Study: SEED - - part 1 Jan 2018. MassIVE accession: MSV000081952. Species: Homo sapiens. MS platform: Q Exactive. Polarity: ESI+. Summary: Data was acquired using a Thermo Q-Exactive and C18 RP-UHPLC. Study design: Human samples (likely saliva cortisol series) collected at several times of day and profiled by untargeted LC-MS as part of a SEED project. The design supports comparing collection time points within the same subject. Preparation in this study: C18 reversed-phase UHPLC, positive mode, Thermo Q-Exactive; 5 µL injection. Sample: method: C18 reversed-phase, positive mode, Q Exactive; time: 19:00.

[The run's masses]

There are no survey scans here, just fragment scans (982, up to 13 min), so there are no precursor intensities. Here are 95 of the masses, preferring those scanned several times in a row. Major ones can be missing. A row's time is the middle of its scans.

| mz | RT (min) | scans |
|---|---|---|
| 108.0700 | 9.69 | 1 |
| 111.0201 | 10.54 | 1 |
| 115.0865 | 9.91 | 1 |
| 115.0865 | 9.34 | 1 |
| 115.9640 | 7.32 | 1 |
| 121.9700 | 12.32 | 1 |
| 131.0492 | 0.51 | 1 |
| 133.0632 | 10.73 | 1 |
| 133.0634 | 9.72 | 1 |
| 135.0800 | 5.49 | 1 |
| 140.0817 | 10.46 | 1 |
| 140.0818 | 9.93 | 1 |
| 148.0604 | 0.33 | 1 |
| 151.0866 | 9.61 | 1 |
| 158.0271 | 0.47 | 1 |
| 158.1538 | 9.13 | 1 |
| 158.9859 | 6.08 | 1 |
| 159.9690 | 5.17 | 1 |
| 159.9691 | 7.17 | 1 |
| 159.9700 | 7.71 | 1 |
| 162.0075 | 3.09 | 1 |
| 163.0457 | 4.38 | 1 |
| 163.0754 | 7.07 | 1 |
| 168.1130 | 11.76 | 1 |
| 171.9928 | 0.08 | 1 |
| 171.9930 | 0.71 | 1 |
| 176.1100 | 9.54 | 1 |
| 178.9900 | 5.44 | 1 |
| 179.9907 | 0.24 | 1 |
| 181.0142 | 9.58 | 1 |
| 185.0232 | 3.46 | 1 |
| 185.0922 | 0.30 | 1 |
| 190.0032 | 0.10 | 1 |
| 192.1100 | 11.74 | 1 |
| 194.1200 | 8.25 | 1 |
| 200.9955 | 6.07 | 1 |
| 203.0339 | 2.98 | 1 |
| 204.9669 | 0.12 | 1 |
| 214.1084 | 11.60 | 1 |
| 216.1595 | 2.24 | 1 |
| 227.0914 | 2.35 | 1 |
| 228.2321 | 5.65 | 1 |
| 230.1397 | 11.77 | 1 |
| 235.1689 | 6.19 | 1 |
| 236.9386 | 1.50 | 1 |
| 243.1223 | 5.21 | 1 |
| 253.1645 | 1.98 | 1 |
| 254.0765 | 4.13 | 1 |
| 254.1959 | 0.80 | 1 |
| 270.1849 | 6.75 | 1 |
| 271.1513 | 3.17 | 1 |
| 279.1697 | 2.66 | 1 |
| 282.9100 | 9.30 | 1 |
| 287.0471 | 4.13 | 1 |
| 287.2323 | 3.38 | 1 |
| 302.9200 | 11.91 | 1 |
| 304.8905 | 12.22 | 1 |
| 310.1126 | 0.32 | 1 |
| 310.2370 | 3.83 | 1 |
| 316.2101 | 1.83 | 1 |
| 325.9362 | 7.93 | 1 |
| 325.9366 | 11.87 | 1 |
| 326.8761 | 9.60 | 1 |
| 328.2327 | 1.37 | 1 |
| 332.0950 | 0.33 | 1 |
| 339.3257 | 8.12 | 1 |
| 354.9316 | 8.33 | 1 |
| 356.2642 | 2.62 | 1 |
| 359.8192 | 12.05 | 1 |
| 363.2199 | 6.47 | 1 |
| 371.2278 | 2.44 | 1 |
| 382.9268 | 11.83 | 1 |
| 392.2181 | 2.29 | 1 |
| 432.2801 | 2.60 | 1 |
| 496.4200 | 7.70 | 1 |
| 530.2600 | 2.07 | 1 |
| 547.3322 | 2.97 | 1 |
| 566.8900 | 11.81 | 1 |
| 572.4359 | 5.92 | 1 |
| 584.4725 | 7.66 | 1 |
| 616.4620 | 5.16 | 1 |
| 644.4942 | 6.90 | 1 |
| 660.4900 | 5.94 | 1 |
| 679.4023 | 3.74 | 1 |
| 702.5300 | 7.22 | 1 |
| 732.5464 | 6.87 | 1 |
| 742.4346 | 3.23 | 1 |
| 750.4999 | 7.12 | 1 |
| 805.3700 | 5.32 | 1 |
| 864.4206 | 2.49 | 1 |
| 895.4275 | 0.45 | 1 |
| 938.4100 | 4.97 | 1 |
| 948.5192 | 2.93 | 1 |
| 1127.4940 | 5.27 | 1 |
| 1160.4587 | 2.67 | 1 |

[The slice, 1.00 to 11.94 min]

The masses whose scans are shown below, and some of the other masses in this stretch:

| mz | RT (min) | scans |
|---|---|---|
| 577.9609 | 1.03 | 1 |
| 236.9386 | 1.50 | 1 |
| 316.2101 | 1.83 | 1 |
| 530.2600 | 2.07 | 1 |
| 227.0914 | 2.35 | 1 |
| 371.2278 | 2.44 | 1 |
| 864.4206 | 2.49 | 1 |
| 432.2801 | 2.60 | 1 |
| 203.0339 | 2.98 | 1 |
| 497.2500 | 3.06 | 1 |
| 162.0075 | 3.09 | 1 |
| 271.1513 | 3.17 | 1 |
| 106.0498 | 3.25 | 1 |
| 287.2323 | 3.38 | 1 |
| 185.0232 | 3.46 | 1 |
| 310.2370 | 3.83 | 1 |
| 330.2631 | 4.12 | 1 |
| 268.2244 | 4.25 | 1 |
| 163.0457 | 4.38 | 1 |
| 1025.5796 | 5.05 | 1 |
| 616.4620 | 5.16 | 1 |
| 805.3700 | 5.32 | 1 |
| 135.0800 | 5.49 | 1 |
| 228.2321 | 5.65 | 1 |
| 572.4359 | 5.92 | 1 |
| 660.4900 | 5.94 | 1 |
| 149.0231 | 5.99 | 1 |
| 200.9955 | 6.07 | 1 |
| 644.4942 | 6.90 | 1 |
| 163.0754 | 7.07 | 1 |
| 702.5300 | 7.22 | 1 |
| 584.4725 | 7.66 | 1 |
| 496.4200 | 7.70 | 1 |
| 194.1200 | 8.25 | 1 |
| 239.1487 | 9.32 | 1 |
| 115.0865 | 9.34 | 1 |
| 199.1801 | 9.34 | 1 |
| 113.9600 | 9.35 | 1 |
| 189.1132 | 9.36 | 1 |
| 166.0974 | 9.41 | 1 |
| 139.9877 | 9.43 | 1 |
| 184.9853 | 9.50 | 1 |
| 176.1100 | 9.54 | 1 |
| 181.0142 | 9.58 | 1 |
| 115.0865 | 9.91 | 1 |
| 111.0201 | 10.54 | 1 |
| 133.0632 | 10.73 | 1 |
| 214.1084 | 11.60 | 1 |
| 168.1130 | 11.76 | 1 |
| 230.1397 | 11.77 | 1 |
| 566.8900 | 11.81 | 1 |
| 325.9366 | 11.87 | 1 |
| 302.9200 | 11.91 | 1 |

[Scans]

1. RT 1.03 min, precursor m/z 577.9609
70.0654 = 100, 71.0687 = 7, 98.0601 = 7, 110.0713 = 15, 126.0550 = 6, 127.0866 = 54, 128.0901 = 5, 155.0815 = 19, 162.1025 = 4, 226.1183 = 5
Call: Fragments with one fitting formula: 155.0815 C7H11N2O2+, 127.0866 C6H11N2O+, 126.0550 C6H8NO2+, 110.0713 C5H8N3+, 98.0601 C5H8NO+, 70.0654 C4H8N+. Often a marker: 70.0654 (proline immonium); isomers are possible.

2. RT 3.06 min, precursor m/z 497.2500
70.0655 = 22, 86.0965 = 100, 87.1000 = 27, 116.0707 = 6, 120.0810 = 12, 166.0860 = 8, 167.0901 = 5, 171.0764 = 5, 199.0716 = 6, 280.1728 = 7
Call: Fragments with one fitting formula: 120.0810 C8H10N+, 116.0707 C5H10NO2+, 86.0965 C5H12N+, 70.0655 C4H8N+. Often a marker: 86.0965 (leucine or isoleucine immonium), 70.0655 (proline immonium); isomers are possible.

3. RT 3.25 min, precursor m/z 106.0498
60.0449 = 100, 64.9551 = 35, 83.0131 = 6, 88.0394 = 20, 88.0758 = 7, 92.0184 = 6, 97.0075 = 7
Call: Likely SERINE, NC(CO)C(=O)O (C3H7NO3, [M+H]+). Class: Carboxylic acids and derivatives.
Ranked candidates for C3H7NO3 [M+H]+:
- SERINE, NC(CO)C(=O)O 0.81
- something else 0.19
Annotated peaks:
- 60.0449 C2H6NO+ (loss of CH2O2)
- 88.0394 C3H6NO2+ (loss of H2O)

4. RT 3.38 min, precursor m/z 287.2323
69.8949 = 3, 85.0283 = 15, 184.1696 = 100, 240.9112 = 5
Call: Tentative composition C15H31N2O3+. Class: Carboxylic acids and derivatives.
Ranked candidates for C15H30N2O3 [M+H]+:
- carboxymethyl-dimethyl-[3-(octanoylamino)propyl]azanium, CCCCCCCC(=O)NCCC[N+](C)(C)CC(=O)[O-] 0.24
- something else 0.76
Annotated peaks:
- 85.0283 C4H5O2+
- 184.1696 C11H22NO+ (loss of C4H9NO2)

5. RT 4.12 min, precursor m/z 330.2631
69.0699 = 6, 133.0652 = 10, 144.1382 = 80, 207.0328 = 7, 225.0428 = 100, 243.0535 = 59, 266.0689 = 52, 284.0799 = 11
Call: Tentative composition C18H36NO4+. Some main peaks are unassigned, so the spectrum may be mixed.

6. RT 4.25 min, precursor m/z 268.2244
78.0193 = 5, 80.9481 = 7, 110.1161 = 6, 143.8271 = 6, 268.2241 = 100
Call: Ion formula C14H31NNaO2+; adduct and structure open. This ion alone may not settle the call.

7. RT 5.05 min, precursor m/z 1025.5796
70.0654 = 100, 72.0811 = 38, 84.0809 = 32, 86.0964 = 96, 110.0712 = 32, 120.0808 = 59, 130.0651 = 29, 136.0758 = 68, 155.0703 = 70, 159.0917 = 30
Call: Fragments with one fitting formula: 159.0917 C10H11N2+, 155.0703 C8H11O3+, 136.0758 C8H10NO+, 130.0651 C9H8N+, 120.0808 C8H10N+, 110.0712 C5H8N3+, 86.0964 C5H12N+, 84.0809 C5H10N+, 72.0811 C4H10N+, 70.0654 C4H8N+. Often a marker: 159.0917 (tryptophan immonium), 136.0758 (tyrosine immonium), 130.0651 (indole methylene); isomers are possible.

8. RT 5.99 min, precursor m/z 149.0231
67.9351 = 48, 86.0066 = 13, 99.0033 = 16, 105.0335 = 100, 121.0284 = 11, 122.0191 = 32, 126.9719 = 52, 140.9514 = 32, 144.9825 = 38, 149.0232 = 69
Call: Tentative composition C8H5O3+. A better scan would help confirm this.

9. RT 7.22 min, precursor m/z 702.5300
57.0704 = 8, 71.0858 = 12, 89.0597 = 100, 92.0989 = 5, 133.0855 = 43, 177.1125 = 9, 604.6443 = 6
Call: Fragments with one fitting formula: 89.0597 C4H9O2+, 71.0858 C5H11+, 57.0704 C4H9+. Often a marker: 89.0597 (polyethylene glycol unit); isomers are possible.

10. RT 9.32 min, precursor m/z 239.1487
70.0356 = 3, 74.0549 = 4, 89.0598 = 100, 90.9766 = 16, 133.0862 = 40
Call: [M+H]+ of C10H22O6; best candidate, uncertain: pentaethylene glycol, OCCOCCOCCOCCOCCO.
Ranked candidates for C10H22O6 [M+H]+:
- pentaethylene glycol, OCCOCCOCCOCCOCCO 0.67
- COCC(O)COCCOCCOCCO 0.03
- something else 0.30
Annotated peaks:
- 89.0598 C4H9O2+ (loss of C6H14O4)
- 133.0862 C6H13O3+ (loss of C4H10O3)

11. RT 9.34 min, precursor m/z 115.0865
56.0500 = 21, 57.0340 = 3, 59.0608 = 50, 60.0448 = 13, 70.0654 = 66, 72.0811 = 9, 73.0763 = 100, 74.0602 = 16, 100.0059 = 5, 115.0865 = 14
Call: Likely formula C5H10N2O ([M+H]+, ion C5H11N2O+).
Ranked candidates for C5H10N2O [M+H]+:
- N-(1-aminopropylidene)acetamide, CCC(N)=NC(C)=O 0.08
- N-ethanimidoyl-N-methylacetamide, CC(=N)N(C)C(C)=O 0.05
- something else 0.87
Annotated peaks:
- 56.0500 C3H6N+ (loss of C2H5NO)
- 59.0608 C2H7N2+ (loss of C3H4O)
- 60.0448 C2H6NO+ (loss of C3H5N)
- 70.0654 C4H8N+ (loss of CH3NO)
- 72.0811 C4H10N+ (loss of HNCO)
- 73.0763 C3H9N2+ (loss of C2H2O)
- 74.0602 C3H8NO+ (loss of C2H3N)
- 115.0865 precursor

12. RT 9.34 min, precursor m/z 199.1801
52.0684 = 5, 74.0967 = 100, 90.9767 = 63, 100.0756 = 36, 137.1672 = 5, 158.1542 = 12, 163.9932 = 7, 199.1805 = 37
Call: Tentative composition C11H23N2O+.
Ranked candidates for C11H22N2O [M+H]+:
- 3-cyclohexyl-1,1-diethylurea, CCN(CC)C(=O)NC1CCCCC1 0.49
- something else 0.51
Annotated peaks:
- 74.0967 C4H12N+ (loss of C7H11NO)
- 100.0756 C5H10NO+ (loss of C6H13N)
- 158.1542 C9H20NO+ (loss of C2H3N)
- 199.1805 precursor

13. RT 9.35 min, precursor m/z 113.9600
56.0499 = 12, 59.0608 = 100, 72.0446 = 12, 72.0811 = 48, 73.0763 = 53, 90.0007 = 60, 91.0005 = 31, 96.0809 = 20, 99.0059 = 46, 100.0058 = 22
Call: No confident match or formula.

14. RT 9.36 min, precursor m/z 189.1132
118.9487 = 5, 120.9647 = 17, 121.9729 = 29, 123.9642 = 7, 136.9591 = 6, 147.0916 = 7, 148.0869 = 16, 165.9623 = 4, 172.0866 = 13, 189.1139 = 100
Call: Likely inorganic or metal-containing ion.

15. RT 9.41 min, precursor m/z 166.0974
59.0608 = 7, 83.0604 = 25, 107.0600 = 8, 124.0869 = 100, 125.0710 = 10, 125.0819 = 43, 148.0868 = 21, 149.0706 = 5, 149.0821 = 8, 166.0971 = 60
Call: Likely formula C8H11N3O ([M+H]+, ion C8H12N3O+).
Ranked candidates for C8H11N3O [M+H]+:
- N-(2,5-dimethylpyrimidin-4-yl)acetamide, CC(=O)Nc1nc(C)ncc1C (in silico) 0.09
- CC(=O)Nc1cnc(C)nc1C (in silico) 0.04
- CC(=O)Nc1nc(C)cnc1C (in silico) 0.04
- something else 0.83
Annotated peaks:
- 59.0608 C2H7N2+ (loss of C6H5NO)
- 83.0604 C4H7N2+ (loss of C4H5NO)
- 107.0600 C6H7N2+ (loss of C2H5NO)
- 124.0869 C6H10N3+ (loss of C2H2O)
- 125.0710 C6H9N2O+ (loss of C2H3N)
- 148.0868 C8H10N3+ (loss of H2O)
- 149.0706 C8H9N2O+ (loss of NH3)
- 166.0971 precursor

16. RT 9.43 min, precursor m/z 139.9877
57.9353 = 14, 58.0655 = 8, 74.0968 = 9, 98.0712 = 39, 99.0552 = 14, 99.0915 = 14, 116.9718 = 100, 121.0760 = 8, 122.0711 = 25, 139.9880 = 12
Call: Reads as nickel adduct ion (NiC4H6N2+).

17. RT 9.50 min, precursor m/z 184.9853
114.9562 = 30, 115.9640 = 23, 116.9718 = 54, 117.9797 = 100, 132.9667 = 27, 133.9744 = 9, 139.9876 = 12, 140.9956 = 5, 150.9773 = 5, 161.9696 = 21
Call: Likely inorganic or metal-containing ion.

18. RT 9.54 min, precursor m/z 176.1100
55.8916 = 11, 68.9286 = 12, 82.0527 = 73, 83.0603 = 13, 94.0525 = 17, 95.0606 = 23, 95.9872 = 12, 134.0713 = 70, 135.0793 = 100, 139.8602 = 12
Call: No annotation.

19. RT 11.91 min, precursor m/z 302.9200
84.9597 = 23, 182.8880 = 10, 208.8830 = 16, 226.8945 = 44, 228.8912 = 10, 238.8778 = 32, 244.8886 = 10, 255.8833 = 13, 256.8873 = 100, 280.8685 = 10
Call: Likely inorganic or metal-containing ion.

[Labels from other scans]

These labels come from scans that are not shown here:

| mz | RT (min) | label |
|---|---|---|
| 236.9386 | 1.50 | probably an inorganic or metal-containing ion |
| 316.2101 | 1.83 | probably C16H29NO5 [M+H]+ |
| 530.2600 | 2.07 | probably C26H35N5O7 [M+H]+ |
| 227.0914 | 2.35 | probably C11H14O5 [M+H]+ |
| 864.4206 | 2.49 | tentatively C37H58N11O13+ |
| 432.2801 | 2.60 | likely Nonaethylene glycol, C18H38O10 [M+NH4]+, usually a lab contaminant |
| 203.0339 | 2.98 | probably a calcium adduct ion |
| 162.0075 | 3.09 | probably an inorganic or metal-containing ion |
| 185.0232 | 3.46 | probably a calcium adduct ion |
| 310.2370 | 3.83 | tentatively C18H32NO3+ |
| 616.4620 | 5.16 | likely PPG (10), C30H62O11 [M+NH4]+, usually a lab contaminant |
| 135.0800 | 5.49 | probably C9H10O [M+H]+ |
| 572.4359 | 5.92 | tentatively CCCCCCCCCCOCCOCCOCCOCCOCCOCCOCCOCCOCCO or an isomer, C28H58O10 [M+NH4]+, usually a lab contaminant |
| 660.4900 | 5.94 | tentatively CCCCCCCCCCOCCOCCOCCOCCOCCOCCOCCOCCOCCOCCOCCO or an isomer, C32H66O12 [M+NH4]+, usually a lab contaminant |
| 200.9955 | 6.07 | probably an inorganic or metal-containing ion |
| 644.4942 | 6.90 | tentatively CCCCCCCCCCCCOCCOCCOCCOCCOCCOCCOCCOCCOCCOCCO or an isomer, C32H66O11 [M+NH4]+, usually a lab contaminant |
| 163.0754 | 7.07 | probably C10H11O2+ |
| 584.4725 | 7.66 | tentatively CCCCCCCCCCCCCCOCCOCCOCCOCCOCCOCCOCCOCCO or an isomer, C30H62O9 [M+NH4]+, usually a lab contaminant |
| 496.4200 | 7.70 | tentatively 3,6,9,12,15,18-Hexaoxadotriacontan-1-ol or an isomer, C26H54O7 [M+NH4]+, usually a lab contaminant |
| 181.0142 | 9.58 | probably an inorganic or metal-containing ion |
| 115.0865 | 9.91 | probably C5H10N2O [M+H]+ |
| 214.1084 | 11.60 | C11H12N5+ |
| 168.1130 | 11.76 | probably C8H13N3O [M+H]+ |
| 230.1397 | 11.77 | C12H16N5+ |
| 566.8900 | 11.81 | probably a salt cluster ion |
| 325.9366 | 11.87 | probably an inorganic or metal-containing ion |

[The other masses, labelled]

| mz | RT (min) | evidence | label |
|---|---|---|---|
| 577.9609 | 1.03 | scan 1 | unknown |
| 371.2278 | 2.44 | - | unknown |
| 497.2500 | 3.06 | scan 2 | unknown |
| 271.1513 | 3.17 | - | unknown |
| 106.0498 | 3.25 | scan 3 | likely SERINE, C3H7NO3 [M+H]+ |
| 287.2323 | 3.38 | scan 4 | tentatively C15H31N2O3+ |
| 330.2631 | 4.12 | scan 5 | tentatively C18H36NO4+ (the spectrum may be mixed) |
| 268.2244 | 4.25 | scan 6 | probably C14H31NNaO2+ |
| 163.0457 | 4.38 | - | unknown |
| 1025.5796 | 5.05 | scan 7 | unknown |
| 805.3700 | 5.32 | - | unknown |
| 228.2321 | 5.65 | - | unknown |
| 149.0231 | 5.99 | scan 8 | tentatively C8H5O3+ |
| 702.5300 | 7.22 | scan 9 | unknown |
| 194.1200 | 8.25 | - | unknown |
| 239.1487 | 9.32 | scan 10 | tentatively pentaethylene glycol, C10H22O6 [M+H]+, usually a lab contaminant |
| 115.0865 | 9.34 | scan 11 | probably C5H10N2O [M+H]+ |
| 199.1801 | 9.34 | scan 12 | tentatively C11H23N2O+ |
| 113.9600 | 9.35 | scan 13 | unknown |
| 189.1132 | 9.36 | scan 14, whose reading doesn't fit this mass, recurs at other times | unknown (perhaps background, or a peak's tail) |
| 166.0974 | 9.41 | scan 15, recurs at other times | probably C8H11N3O [M+H]+ (perhaps background, or a peak's tail) |
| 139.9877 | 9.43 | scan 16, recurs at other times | probably a nickel adduct ion (perhaps background, or a peak's tail) |
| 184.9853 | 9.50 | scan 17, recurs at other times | probably an inorganic or metal-containing ion (perhaps background, or a peak's tail) |
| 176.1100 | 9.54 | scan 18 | unknown |
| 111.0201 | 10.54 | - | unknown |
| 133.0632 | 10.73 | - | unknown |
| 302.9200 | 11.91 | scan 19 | probably an inorganic or metal-containing ion |